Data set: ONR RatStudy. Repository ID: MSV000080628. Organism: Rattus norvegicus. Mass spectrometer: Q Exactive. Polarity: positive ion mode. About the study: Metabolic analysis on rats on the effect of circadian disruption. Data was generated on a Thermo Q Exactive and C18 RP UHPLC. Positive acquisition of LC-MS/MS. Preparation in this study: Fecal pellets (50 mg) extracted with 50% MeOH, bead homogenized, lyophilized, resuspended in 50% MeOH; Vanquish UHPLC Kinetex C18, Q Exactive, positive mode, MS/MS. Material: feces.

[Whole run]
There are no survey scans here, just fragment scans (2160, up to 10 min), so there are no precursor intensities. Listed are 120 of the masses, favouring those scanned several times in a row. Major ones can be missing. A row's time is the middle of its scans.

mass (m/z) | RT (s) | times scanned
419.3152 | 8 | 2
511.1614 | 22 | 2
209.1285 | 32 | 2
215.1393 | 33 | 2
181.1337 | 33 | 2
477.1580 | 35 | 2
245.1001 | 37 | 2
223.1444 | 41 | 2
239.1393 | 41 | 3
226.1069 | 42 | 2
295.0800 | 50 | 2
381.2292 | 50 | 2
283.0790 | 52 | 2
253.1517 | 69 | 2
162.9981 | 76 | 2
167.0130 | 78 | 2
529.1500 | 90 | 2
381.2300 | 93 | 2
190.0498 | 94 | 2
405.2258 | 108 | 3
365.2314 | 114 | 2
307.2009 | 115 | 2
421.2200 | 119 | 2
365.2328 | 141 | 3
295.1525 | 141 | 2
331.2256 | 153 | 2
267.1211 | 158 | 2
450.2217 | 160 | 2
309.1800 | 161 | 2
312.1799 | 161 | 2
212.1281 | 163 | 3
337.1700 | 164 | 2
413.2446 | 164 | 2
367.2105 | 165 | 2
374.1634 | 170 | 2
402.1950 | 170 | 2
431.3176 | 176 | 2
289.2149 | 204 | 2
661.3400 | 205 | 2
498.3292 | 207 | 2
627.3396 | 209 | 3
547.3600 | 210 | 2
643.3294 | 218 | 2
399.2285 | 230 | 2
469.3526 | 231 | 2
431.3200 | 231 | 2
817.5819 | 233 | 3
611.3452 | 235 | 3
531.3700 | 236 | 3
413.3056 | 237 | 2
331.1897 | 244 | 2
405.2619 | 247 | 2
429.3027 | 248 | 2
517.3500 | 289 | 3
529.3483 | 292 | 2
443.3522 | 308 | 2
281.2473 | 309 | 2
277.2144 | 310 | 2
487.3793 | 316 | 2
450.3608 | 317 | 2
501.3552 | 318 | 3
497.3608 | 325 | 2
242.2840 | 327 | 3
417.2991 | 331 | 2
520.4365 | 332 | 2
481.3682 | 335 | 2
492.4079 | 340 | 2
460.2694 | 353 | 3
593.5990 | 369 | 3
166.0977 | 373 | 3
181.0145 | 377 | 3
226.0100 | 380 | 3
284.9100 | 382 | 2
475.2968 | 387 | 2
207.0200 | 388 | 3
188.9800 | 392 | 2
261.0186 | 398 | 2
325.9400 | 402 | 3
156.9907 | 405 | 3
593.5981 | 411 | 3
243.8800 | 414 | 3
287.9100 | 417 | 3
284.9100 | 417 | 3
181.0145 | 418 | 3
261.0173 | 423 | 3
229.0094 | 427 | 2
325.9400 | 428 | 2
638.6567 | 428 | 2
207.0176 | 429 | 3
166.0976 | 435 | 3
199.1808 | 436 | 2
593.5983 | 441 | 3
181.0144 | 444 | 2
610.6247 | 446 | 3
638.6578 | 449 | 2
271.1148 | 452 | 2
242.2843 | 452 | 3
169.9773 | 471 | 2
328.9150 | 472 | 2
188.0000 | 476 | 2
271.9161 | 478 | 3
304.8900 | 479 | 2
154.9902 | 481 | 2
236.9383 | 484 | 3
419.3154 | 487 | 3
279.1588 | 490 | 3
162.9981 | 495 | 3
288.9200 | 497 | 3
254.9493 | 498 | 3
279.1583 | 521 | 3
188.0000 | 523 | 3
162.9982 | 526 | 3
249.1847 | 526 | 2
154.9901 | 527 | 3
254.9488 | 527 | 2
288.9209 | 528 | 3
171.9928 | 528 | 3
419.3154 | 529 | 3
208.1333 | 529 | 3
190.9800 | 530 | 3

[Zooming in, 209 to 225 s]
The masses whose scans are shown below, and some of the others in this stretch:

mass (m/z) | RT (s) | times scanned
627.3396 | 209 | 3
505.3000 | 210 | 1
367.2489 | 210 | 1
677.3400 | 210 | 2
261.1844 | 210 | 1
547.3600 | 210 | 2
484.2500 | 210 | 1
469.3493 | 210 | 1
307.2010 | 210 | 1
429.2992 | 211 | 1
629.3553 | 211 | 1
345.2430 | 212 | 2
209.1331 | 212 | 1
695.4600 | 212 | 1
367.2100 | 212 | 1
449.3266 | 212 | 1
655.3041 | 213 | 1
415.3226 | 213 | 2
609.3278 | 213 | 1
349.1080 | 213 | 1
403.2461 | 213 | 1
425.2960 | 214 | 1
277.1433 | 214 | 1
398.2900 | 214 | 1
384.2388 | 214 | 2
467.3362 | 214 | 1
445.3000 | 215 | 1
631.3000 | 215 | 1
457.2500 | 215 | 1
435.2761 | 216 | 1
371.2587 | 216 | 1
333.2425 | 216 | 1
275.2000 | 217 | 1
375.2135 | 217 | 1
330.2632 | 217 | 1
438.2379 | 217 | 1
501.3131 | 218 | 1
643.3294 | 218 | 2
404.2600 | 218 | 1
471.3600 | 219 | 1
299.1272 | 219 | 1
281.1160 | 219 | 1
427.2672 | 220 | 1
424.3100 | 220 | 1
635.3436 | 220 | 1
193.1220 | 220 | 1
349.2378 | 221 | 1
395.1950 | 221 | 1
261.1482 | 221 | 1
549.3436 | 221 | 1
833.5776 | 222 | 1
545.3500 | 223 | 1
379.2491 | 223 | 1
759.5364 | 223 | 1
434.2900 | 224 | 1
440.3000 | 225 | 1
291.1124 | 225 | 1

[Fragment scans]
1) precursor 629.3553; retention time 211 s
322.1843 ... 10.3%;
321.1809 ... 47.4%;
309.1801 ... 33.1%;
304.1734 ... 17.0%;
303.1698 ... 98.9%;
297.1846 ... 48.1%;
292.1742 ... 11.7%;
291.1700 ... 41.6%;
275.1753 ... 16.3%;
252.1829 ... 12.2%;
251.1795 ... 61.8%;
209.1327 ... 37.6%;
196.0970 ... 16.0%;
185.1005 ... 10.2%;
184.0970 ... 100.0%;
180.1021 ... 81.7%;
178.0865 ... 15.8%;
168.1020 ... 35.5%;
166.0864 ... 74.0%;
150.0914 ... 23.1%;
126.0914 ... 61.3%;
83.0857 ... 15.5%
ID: Ion formula probably C33H49N4O8+. This ion alone may not settle the call.
Peak assignments: m/z 83.0857 C6H11+ | m/z 126.0914 C7H12NO+ | m/z 150.0914 C9H12NO+ | m/z 166.0864 C9H12NO2+ | m/z 168.1020 C9H14NO2+ | m/z 178.0865 C10H12NO2+ | m/z 180.1021 C10H14NO2+ | m/z 184.0970 C9H14NO3+ | m/z 196.0970 C10H14NO3+ | m/z 209.1327 C16H17+ | m/z 251.1795 C19H23+ | m/z 275.1753 C16H23N2O2+ | m/z 291.1700 C16H23N2O3+ | m/z 297.1846 C20H25O2+ | m/z 303.1698 C17H23N2O3+ | m/z 309.1801 C16H25N2O4+ | m/z 321.1809 C17H25N2O4+

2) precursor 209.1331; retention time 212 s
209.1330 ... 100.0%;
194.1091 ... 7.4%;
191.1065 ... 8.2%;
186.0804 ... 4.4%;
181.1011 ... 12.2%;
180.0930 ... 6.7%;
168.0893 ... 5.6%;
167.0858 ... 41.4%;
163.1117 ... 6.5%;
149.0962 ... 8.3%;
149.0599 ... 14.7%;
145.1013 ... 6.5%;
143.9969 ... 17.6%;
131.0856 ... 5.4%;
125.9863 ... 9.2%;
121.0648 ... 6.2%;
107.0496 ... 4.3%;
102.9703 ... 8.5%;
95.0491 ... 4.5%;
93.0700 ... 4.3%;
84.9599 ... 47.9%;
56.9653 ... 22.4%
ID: Reads as calcium adduct ion (CaC10H21N2+).

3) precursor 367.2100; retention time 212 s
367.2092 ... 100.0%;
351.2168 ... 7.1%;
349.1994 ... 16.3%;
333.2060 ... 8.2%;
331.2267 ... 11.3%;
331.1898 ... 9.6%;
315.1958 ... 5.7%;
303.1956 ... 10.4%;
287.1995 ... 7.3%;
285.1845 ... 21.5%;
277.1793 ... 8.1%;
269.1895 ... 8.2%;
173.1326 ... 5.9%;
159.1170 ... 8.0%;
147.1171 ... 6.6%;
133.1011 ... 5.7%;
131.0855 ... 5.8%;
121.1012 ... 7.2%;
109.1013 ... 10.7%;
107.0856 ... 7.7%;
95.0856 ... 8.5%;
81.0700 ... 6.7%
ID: Likely formula C20H30O6 ([M+H]+, ion C20H31O6+). A better scan would help confirm this.
Peak assignments: m/z 81.0700 C6H9+ | m/z 95.0856 C7H11+ | m/z 107.0856 C8H11+ | m/z 109.1013 C8H13+ | m/z 121.1012 C9H13+ | m/z 131.0855 C10H11+ | m/z 133.1011 C10H13+ | m/z 147.1171 C11H15+ | m/z 159.1170 C12H15+ | m/z 173.1326 C13H17+ | m/z 269.1895 C19H25O+ | m/z 277.1793 C17H25O3+ (C3H6O3 lost) | m/z 285.1845 C19H25O2+ | m/z 287.1995 C19H27O2+ (CH4O4 lost) | m/z 303.1956 C19H27O3+ (CH2O2 + H2O lost) | m/z 331.1898 C20H27O4+ (2 H2O lost) | m/z 349.1994 C20H29O5+ (H2O lost) | m/z 367.2092 C20H31O6+ (precursor)

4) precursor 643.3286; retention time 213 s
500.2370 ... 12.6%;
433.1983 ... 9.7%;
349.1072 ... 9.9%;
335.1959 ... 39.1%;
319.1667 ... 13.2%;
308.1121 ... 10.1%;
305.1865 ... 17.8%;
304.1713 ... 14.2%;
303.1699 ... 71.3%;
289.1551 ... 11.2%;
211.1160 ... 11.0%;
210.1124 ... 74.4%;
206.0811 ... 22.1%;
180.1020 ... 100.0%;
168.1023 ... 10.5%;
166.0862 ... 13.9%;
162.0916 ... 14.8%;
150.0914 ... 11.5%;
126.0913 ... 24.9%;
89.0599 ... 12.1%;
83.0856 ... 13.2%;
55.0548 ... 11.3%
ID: By mass alone: 89.0599 C4H9O2+, 83.0856 C6H11+, 55.0548 C4H7+.

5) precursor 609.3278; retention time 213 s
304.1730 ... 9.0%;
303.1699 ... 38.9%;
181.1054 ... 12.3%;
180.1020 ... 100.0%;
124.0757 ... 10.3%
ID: Ion formula probably C33H45N4O7+. Class: Tetrapyrroles and derivatives.
Peak assignments: m/z 124.0757 C7H10NO+ | m/z 180.1020 C10H14NO2+ | m/z 303.1699 C17H23N2O3+

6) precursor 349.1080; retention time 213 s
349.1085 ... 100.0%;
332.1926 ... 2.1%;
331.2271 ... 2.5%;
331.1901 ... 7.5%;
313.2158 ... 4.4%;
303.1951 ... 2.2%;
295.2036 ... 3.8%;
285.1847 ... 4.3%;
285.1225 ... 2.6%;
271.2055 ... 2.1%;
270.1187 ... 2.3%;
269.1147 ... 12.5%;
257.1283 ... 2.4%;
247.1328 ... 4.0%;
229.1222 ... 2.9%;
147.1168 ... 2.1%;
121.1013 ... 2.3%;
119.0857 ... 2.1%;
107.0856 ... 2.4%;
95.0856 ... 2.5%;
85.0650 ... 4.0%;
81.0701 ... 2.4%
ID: Likely formula C16H22O5S ([M+Na]+, ion C16H22NaO5S+). A better scan would help confirm this.
Peak assignments: m/z 81.0701 C6H9+ | m/z 85.0650 C5H9O+ | m/z 95.0856 C7H11+ | m/z 107.0856 C8H11+ | m/z 119.0857 C9H11+ | m/z 121.1013 C9H13+ | m/z 147.1168 C11H15+ | m/z 247.1328 C15H19O3+ | m/z 269.1147 C15H18NaO3+ (CH4O2S lost) | m/z 349.1085 C16H22NaO5S+ (precursor)

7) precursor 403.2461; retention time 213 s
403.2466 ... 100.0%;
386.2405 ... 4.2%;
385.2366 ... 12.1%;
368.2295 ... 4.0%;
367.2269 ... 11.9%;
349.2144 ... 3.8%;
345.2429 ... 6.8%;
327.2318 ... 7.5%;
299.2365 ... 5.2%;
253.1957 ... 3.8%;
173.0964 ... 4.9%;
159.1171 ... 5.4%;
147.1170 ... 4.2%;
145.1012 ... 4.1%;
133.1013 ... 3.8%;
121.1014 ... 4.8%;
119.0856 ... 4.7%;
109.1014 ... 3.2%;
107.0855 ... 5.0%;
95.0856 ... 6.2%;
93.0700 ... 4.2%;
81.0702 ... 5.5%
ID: The ion is C24H35O5+. A better scan would help confirm this.
Peak assignments: m/z 81.0702 C6H9+ | m/z 93.0700 C7H9+ | m/z 95.0856 C7H11+ | m/z 107.0855 C8H11+ | m/z 109.1014 C8H13+ | m/z 119.0856 C9H11+ | m/z 121.1014 C9H13+ | m/z 133.1013 C10H13+ | m/z 145.1012 C11H13+ | m/z 147.1170 C11H15+ | m/z 159.1171 C12H15+ | m/z 173.0964 C12H13O+ | m/z 253.1957 C19H25+ | m/z 299.2365 C21H31O+ | m/z 327.2318 C22H31O2+ (C2H4O3 lost) | m/z 345.2429 C22H33O3+ (C2H2O2 lost) | m/z 349.2144 C24H29O2+ (3 H2O lost) | m/z 367.2269 C24H31O3+ (2 H2O lost) | m/z 385.2366 C24H33O4+ (H2O lost) | m/z 403.2466 C24H35O5+ (precursor)

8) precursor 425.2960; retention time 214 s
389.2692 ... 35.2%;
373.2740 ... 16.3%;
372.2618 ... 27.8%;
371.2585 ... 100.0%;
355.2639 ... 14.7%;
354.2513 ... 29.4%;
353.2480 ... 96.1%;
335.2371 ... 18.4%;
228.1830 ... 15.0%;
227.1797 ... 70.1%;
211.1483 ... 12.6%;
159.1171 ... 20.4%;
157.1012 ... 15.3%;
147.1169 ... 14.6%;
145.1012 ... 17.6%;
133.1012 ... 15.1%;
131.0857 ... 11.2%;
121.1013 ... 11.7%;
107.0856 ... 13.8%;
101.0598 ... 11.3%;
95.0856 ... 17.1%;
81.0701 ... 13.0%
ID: By mass alone: 159.1171 C12H15+, 157.1012 C12H13+, 147.1169 C11H15+, 145.1012 C11H13+, 133.1012 C10H13+, 131.0857 C10H11+, 121.1013 C9H13+, 107.0856 C8H11+, 95.0856 C7H11+, 81.0701 C6H9+.

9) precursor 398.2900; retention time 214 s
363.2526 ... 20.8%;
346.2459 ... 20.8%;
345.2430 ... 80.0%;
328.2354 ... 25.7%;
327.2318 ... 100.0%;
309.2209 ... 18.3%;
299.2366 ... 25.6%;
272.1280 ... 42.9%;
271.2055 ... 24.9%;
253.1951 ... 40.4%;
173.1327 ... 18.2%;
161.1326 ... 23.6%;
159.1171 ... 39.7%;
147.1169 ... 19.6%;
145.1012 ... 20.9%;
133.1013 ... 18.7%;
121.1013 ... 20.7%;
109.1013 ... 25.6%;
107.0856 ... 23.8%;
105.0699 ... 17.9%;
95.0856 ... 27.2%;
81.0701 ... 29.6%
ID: Likely formula C22H36O5 ([M+NH4]+, ion C22H40NO5+).
Peak assignments: m/z 81.0701 C6H9+ | m/z 95.0856 C7H11+ | m/z 105.0699 C8H9+ | m/z 107.0856 C8H11+ | m/z 109.1013 C8H13+ | m/z 121.1013 C9H13+ | m/z 133.1013 C10H13+ | m/z 145.1012 C11H13+ | m/z 147.1169 C11H15+ | m/z 159.1171 C12H15+ | m/z 161.1326 C12H17+ | m/z 173.1327 C13H17+ | m/z 253.1951 C19H25+ | m/z 271.2055 C19H27O+ | m/z 299.2366 C21H31O+ | m/z 309.2209 C22H29O+ | m/z 327.2318 C22H31O2+ | m/z 345.2430 C22H33O3+ (2 H2O + NH3 lost) | m/z 363.2526 C22H35O4+ (H2O + NH3 lost)
Possible structures for C22H36O5 [M+NH4]+ (probability): Bisnorcholic acid, CC(C(=O)O)C1CCC2C3C(O)CC4CC(O)CCC4(C)C3CC(O)C12C (0.40) | Dinoravicholic acid, CC(C(=O)O)C1C(O)CC2C3C(O)CC4CC(O)CCC4(C)C3CCC21C (0.08) | Dinorhyocholic acid, CC(C(=O)O)C1CCC2C3C(O)C(O)C4CC(O)CCC4(C)C3CCC12C (0.05) | something else (0.47)

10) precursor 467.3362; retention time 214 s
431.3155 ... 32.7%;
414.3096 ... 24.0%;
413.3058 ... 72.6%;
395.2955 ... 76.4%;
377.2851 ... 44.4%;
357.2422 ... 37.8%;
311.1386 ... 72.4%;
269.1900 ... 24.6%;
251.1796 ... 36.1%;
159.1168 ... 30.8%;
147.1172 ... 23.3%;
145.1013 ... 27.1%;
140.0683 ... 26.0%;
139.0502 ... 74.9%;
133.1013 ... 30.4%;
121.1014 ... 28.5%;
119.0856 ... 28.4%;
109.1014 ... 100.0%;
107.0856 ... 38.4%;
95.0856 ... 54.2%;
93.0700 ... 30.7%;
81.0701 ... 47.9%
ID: Ion formula probably C27H47O6+.
Peak assignments: m/z 81.0701 C6H9+ | m/z 93.0700 C7H9+ | m/z 95.0856 C7H11+ | m/z 107.0856 C8H11+ | m/z 109.1014 C8H13+ | m/z 119.0856 C9H11+ | m/z 121.1014 C9H13+ | m/z 133.1013 C10H13+ | m/z 145.1013 C11H13+ | m/z 147.1172 C11H15+ | m/z 159.1168 C12H15+ | m/z 251.1796 C19H23+ | m/z 377.2851 C27H37O+ | m/z 395.2955 C27H39O2+ | m/z 413.3058 C27H41O3+ (3 H2O lost) | m/z 431.3155 C27H43O4+ (2 H2O lost)

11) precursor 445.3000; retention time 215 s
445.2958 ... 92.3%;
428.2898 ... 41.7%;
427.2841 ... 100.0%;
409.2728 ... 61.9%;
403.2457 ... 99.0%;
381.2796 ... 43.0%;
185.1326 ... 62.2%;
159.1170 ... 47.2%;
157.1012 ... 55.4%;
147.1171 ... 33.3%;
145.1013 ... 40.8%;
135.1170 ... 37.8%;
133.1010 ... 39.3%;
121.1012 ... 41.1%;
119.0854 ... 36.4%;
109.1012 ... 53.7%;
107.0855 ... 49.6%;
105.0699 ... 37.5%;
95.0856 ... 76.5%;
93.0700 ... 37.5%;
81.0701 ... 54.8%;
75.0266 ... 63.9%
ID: By mass alone: 159.1170 C12H15+, 157.1012 C12H13+, 147.1171 C11H15+, 145.1013 C11H13+, 135.1170 C10H15+, 133.1010 C10H13+, 121.1012 C9H13+, 119.0854 C9H11+, 109.1012 C8H13+, 107.0855 C8H11+, 105.0699 C8H9+, 95.0856 C7H11+, 93.0700 C7H9+, 81.0701 C6H9+.

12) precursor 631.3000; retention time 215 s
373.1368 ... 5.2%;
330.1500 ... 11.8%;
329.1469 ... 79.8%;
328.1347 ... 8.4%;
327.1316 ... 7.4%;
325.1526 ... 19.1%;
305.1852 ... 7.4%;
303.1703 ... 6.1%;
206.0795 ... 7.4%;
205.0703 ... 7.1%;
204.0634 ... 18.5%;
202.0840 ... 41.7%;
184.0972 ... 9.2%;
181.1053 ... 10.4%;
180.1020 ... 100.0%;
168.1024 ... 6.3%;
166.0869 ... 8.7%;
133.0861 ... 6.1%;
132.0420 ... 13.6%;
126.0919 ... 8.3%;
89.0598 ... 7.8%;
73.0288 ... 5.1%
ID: By mass alone: 126.0919 C7H12NO+, 89.0598 C4H9O2+, 73.0288 C3H5O2+.

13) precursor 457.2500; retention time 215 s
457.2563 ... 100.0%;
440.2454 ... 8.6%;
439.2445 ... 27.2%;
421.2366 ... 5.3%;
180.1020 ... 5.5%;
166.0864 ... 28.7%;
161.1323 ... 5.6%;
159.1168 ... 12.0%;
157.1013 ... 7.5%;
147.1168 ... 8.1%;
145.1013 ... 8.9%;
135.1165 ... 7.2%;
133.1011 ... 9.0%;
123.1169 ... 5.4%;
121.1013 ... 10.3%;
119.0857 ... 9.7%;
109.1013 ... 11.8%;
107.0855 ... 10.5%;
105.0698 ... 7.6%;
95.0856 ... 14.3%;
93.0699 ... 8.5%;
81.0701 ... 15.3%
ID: By mass alone: 161.1323 C12H17+, 159.1168 C12H15+, 157.1013 C12H13+, 147.1168 C11H15+, 145.1013 C11H13+, 135.1165 C10H15+, 133.1011 C10H13+, 123.1169 C9H15+, 121.1013 C9H13+, 119.0857 C9H11+, 109.1013 C8H13+, 107.0855 C8H11+, 105.0698 C8H9+, 95.0856 C7H11+, 93.0699 C7H9+, 81.0701 C6H9+.

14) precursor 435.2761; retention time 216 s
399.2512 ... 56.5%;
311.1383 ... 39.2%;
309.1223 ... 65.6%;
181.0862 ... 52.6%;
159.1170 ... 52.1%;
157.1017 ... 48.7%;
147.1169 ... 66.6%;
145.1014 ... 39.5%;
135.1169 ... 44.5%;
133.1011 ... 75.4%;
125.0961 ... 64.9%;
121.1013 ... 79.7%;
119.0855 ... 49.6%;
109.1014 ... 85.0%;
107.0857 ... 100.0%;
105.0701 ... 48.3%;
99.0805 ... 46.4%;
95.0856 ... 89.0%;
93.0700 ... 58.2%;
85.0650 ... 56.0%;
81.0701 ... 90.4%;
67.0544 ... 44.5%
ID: The ion is C25H39O6+. A better scan would help confirm this.
Peak assignments: m/z 67.0544 C5H7+ | m/z 81.0701 C6H9+ | m/z 85.0650 C5H9O+ | m/z 93.0700 C7H9+ | m/z 95.0856 C7H11+ | m/z 99.0805 C6H11O+ | m/z 105.0701 C8H9+ | m/z 107.0857 C8H11+ | m/z 109.1014 C8H13+ | m/z 119.0855 C9H11+ | m/z 121.1013 C9H13+ | m/z 125.0961 C8H13O+ | m/z 133.1011 C10H13+ | m/z 135.1169 C10H15+ | m/z 145.1014 C11H13+ | m/z 147.1169 C11H15+ | m/z 157.1017 C12H13+ | m/z 159.1170 C12H15+ | m/z 181.0862 C10H13O3+ | m/z 399.2512 C25H35O4+ (2 H2O lost)

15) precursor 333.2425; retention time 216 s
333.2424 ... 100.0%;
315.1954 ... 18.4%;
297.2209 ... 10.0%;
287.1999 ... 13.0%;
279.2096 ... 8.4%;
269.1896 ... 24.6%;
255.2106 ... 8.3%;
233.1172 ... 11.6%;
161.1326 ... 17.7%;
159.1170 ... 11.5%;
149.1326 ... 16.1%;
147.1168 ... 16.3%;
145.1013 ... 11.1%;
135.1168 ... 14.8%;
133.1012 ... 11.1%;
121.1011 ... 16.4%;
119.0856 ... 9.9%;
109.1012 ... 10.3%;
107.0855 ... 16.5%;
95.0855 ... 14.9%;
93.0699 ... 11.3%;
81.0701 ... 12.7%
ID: Likely formula C21H32O3 ([M+H]+, ion C21H33O3+).
Peak assignments: m/z 81.0701 C6H9+ | m/z 93.0699 C7H9+ | m/z 95.0855 C7H11+ | m/z 107.0855 C8H11+ | m/z 109.1012 C8H13+ | m/z 119.0856 C9H11+ | m/z 121.1011 C9H13+ | m/z 133.1012 C10H13+ | m/z 135.1168 C10H15+ | m/z 145.1013 C11H13+ | m/z 147.1168 C11H15+ | m/z 149.1326 C11H17+ | m/z 159.1170 C12H15+ | m/z 161.1326 C12H17+ | m/z 233.1172 C14H17O3+ | m/z 255.2106 C19H27+ (C2H6O3 lost) | m/z 269.1896 C19H25O+ | m/z 279.2096 C21H27+ (3 H2O lost) | m/z 287.1999 C19H27O2+ (C2H6O lost) | m/z 297.2209 C21H29O+ (2 H2O lost) | m/z 333.2424 C21H33O3+ (precursor)
Possible structures for C21H32O3 [M+H]+ (probability): Alfaxalone, CC(=O)C1CCC2C3CCC4CC(O)CCC4(C)C3C(=O)CC12C (0.09) | CC(=O)C1=CC(O)C2C3CCC4CC(O)CCC4(C)C3CCC12C (0.04) | something else (0.87)

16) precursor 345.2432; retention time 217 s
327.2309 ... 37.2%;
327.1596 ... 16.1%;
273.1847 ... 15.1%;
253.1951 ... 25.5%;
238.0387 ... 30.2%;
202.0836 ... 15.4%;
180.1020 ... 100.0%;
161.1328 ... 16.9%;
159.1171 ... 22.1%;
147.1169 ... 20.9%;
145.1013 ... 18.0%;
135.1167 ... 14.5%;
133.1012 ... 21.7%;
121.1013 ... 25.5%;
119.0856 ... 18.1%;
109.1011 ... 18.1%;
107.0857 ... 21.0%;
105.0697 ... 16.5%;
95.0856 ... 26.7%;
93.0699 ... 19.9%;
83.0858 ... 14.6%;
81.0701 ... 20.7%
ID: Elutes with scan 9, and the two masses fit one molecule, C22H36O5, as [M+NH4]+ there and [M+H-2H2O]+ here. That would make the ion C22H33O3+.
Peak assignments: m/z 81.0701 C6H9+ | m/z 83.0858 C6H11+ | m/z 93.0699 C7H9+ | m/z 95.0856 C7H11+ | m/z 105.0697 C8H9+ | m/z 107.0857 C8H11+ | m/z 109.1011 C8H13+ | m/z 119.0856 C9H11+ | m/z 121.1013 C9H13+ | m/z 133.1012 C10H13+ | m/z 135.1167 C10H15+ | m/z 145.1013 C11H13+ | m/z 147.1169 C11H15+ | m/z 159.1171 C12H15+ | m/z 161.1328 C12H17+ | m/z 253.1951 C19H25+ (C3H8O3 lost) | m/z 273.1847 C18H25O2+ (C4H8O lost) | m/z 327.2309 C22H31O2+ (H2O lost)

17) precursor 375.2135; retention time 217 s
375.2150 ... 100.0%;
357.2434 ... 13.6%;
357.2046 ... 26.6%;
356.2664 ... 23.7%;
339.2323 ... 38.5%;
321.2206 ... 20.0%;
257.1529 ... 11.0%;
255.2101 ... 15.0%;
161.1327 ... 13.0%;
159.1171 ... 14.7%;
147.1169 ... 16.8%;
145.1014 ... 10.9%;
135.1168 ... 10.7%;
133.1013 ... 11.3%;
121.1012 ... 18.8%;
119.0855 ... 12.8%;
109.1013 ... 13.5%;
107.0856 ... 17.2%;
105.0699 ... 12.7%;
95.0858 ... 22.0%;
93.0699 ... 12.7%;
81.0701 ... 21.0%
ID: Likely formula C20H32O5 ([M+Na]+, ion C20H32NaO5+). A better scan would help confirm this.
Peak assignments: m/z 81.0701 C6H9+ | m/z 93.0699 C7H9+ | m/z 95.0858 C7H11+ | m/z 105.0699 C8H9+ | m/z 107.0856 C8H11+ | m/z 109.1013 C8H13+ | m/z 119.0855 C9H11+ | m/z 121.1012 C9H13+ | m/z 133.1013 C10H13+ | m/z 135.1168 C10H15+ | m/z 145.1014 C11H13+ | m/z 147.1169 C11H15+ | m/z 159.1171 C12H15+ | m/z 161.1327 C12H17+ | m/z 255.2101 C19H27+ | m/z 357.2046 C20H30NaO4+ (H2O lost) | m/z 375.2150 C20H32NaO5+ (precursor)

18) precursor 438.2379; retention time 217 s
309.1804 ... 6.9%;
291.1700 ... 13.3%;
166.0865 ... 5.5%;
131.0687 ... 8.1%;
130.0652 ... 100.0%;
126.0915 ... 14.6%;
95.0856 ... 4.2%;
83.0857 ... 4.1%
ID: Likely formula C25H31N3O4 ([M+H]+, ion C25H32N3O4+).
Peak assignments: m/z 83.0857 C6H11+ | m/z 95.0856 C7H11+ | m/z 126.0915 C7H12NO+ | m/z 130.0652 C9H8N+ | m/z 166.0865 C9H12NO2+ | m/z 291.1700 C16H23N2O3+ | m/z 309.1804 C16H25N2O4+

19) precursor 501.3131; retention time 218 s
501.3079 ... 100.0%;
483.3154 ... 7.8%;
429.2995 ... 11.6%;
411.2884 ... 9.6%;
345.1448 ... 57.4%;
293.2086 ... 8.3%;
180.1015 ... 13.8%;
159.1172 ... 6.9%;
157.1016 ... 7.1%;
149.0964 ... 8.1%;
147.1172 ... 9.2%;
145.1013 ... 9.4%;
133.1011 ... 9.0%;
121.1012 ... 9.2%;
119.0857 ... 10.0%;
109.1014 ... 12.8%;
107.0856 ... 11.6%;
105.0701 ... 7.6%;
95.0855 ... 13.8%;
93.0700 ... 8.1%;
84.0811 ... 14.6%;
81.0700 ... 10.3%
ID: By mass alone: 159.1172 C12H15+, 157.1016 C12H13+, 149.0964 C10H13O+, 147.1172 C11H15+, 145.1013 C11H13+, 133.1011 C10H13+, 121.1012 C9H13+, 119.0857 C9H11+, 109.1014 C8H13+, 107.0856 C8H11+, 105.0701 C8H9+, 95.0855 C7H11+, 93.0700 C7H9+, 84.0811 C5H10N+, 81.0700 C6H9+. Commonly read as 84.0811 (lysine or pipecolate immonium), though other structures fit.

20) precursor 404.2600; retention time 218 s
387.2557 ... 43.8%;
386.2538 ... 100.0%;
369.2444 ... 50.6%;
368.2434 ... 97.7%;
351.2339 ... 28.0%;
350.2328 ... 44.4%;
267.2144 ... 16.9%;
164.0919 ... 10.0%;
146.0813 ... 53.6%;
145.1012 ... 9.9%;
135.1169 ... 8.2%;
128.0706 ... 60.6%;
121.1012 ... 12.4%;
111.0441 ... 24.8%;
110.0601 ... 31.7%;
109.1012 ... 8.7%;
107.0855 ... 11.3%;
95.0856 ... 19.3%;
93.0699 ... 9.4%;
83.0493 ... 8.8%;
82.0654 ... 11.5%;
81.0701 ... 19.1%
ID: By mass alone: 146.0813 C6H12NO3+, 145.1012 C11H13+, 135.1169 C10H15+, 121.1012 C9H13+, 109.1012 C8H13+, 107.0855 C8H11+, 95.0856 C7H11+, 93.0699 C7H9+, 82.0654 C5H8N+, 81.0701 C6H9+.

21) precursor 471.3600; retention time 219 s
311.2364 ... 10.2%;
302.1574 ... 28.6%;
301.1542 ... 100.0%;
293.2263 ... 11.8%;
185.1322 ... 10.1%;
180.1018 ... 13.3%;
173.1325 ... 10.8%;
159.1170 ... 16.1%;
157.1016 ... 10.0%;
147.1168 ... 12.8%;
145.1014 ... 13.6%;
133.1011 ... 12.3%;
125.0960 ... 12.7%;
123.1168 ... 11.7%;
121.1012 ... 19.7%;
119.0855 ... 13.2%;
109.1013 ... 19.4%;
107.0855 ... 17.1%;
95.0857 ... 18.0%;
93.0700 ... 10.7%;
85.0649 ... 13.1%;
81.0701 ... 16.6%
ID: By mass alone: 173.1325 C13H17+, 159.1170 C12H15+, 157.1016 C12H13+, 147.1168 C11H15+, 145.1014 C11H13+, 133.1011 C10H13+, 123.1168 C9H15+, 121.1012 C9H13+, 119.0855 C9H11+, 109.1013 C8H13+, 107.0855 C8H11+, 95.0857 C7H11+, 93.0700 C7H9+, 81.0701 C6H9+. Ranked ion formulas (unconfirmed): C29H47N2O3+, score 0.09.

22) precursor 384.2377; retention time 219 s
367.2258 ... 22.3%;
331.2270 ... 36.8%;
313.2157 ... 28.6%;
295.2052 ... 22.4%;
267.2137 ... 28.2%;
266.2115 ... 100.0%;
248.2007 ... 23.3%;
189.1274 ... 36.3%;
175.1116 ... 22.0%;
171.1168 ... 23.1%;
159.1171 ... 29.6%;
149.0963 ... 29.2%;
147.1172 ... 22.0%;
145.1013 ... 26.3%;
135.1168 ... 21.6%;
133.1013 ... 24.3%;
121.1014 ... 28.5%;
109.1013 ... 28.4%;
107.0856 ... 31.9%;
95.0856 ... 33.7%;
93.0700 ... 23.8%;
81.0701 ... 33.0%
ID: Elutes with scan 3, and the two masses fit one molecule, C20H30O6, as [M+H]+ there and [M+NH4]+ here. So this ion is probably C20H34NO6+.
Peak assignments: m/z 81.0701 C6H9+ | m/z 93.0700 C7H9+ | m/z 95.0856 C7H11+ | m/z 107.0856 C8H11+ | m/z 109.1013 C8H13+ | m/z 121.1014 C9H13+ | m/z 133.1013 C10H13+ | m/z 135.1168 C10H15+ | m/z 145.1013 C11H13+ | m/z 147.1172 C11H15+ | m/z 149.0963 C10H13O+ | m/z 159.1171 C12H15+ | m/z 171.1168 C13H15+ | m/z 175.1116 C12H15O+ | m/z 189.1274 C13H17O+ | m/z 248.2007 C16H26NO+ | m/z 266.2115 C16H28NO2+

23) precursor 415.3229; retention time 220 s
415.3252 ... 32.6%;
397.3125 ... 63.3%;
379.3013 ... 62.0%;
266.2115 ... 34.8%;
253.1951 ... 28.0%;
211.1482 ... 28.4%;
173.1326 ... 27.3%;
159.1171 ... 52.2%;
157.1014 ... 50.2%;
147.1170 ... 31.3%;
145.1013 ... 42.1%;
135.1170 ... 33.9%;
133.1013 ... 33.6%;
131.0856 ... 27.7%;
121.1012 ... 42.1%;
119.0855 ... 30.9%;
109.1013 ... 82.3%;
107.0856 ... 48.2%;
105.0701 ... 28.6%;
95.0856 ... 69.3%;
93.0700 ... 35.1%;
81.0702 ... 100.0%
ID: Losses from the precursor: H2O to 397.3125, 2 H2O to 379.3013. By mass alone: 173.1326 C13H17+, 159.1171 C12H15+, 157.1014 C12H13+, 147.1170 C11H15+, 145.1013 C11H13+, 135.1170 C10H15+, 133.1013 C10H13+, 131.0856 C10H11+, 121.1012 C9H13+, 119.0855 C9H11+, 109.1013 C8H13+, 107.0856 C8H11+, 105.0701 C8H9+, 95.0856 C7H11+, 93.0700 C7H9+, 81.0702 C6H9+.

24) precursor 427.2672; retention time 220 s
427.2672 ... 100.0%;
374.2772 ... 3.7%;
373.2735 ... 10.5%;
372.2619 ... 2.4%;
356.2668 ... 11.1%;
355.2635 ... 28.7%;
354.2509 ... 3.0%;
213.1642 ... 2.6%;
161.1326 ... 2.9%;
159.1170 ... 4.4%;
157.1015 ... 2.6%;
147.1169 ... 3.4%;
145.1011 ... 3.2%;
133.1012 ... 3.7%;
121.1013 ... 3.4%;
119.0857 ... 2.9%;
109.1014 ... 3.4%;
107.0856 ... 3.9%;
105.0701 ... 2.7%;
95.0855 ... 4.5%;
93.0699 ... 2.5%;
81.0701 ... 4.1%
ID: The ion is C21H40NaO7+. This ion alone may not settle the call.

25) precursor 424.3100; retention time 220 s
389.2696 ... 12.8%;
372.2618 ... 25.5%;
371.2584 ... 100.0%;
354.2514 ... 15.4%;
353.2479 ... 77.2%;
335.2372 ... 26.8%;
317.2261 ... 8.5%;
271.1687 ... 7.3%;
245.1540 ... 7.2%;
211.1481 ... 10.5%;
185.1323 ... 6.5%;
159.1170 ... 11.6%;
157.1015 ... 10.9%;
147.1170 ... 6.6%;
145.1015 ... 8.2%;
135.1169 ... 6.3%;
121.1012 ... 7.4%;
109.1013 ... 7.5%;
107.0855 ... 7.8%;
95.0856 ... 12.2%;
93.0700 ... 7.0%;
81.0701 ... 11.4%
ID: By mass alone: 159.1170 C12H15+, 157.1015 C12H13+, 147.1170 C11H15+, 145.1015 C11H13+, 135.1169 C10H15+, 121.1012 C9H13+, 109.1013 C8H13+, 107.0855 C8H11+, 95.0856 C7H11+, 93.0700 C7H9+, 81.0701 C6H9+.

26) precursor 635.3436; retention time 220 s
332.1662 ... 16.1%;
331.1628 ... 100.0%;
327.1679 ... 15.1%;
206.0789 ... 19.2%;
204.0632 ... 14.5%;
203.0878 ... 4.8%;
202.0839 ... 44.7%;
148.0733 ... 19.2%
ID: Ion formula probably C33H48N4NaO7+. This ion alone may not settle the call.
Peak assignments: m/z 148.0733 C7H11NNaO+ | m/z 202.0839 C10H13NNaO2+ | m/z 204.0632 C9H11NNaO3+ | m/z 206.0789 C9H13NNaO3+

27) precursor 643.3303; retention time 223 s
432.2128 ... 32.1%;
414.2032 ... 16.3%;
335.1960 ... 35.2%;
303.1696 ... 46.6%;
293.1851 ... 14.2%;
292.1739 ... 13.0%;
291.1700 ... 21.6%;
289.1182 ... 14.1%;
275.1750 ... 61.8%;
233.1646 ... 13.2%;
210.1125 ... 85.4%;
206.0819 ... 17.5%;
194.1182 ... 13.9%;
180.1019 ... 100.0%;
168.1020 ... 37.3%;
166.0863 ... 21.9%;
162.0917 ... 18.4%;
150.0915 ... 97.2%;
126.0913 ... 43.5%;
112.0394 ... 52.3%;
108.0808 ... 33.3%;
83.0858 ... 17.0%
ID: By mass alone: 112.0394 C5H6NO2+, 108.0808 C7H10N+, 83.0858 C6H11+.

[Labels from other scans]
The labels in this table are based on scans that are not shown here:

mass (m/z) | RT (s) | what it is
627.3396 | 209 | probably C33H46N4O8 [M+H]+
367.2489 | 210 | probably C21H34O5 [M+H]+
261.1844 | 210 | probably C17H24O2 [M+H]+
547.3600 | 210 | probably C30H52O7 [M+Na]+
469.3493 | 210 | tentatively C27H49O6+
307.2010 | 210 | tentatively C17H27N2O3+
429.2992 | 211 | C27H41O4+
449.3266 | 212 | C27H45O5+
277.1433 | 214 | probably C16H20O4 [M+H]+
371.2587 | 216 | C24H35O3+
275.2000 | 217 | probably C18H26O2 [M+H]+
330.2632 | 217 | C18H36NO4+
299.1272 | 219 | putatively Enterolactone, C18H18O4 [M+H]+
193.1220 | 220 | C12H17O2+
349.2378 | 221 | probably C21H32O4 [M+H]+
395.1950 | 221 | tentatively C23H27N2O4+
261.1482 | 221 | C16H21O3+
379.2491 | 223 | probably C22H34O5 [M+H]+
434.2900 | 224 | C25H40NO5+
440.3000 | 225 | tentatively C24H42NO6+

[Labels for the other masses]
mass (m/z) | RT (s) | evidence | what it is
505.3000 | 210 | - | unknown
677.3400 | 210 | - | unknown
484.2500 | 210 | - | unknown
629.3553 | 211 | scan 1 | tentatively C33H49N4O8+
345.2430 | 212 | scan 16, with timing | probably [M+H-2H2O]+ of the molecule that gives 398.2900 (C22H36O5)
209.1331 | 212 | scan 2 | probably a calcium adduct ion
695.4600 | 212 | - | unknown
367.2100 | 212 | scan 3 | probably C20H30O6 [M+H]+
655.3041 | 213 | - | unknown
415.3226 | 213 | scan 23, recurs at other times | unknown (perhaps background, or a peak's tail)
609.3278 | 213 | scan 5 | tentatively C33H45N4O7+
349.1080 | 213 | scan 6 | probably C16H22O5S [M+Na]+
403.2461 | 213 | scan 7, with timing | probably C24H35O5+, though it may just be [M+Na]+ of the molecule that gives 398.2900 (C22H36O5)
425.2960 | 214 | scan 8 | unknown
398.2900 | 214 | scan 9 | probably C22H36O5 [M+NH4]+
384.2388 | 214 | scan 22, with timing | probably [M+NH4]+ of the molecule that gives 367.2100 (C20H30O6)
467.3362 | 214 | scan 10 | tentatively C27H47O6+
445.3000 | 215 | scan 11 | unknown
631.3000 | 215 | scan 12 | unknown
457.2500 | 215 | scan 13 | unknown
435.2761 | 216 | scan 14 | probably C25H39O6+
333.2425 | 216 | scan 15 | probably C21H32O3 [M+H]+
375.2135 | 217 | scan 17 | probably C20H32O5 [M+Na]+
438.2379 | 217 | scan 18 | probably C25H31N3O4 [M+H]+
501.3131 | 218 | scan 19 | unknown
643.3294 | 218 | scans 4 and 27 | unknown
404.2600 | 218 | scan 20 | unknown
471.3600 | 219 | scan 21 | unknown
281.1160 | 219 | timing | probably [M+H-H2O]+ of the molecule that gives 299.1272 (putatively Enterolactone)
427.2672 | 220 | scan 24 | probably C21H40NaO7+
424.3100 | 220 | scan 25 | unknown
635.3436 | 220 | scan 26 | tentatively C33H48N4NaO7+
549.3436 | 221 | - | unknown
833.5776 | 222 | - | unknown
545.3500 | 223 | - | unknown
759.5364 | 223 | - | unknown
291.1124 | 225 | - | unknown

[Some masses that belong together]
- At 212 s, 2 masses probably come from one molecule, C20H30O6: 367.2100 [M+H]+ and 384.2388 [M+NH4]+.
- At 214 s, 2 masses probably come from one molecule, C22H36O5: 398.2900 [M+NH4]+ and 345.2430 [M+H-2H2O]+.
- At 219 s, 2 masses probably come from one molecule, putatively Enterolactone (C18H18O4): 299.1272 [M+H]+ and 281.1160 [M+H-H2O]+.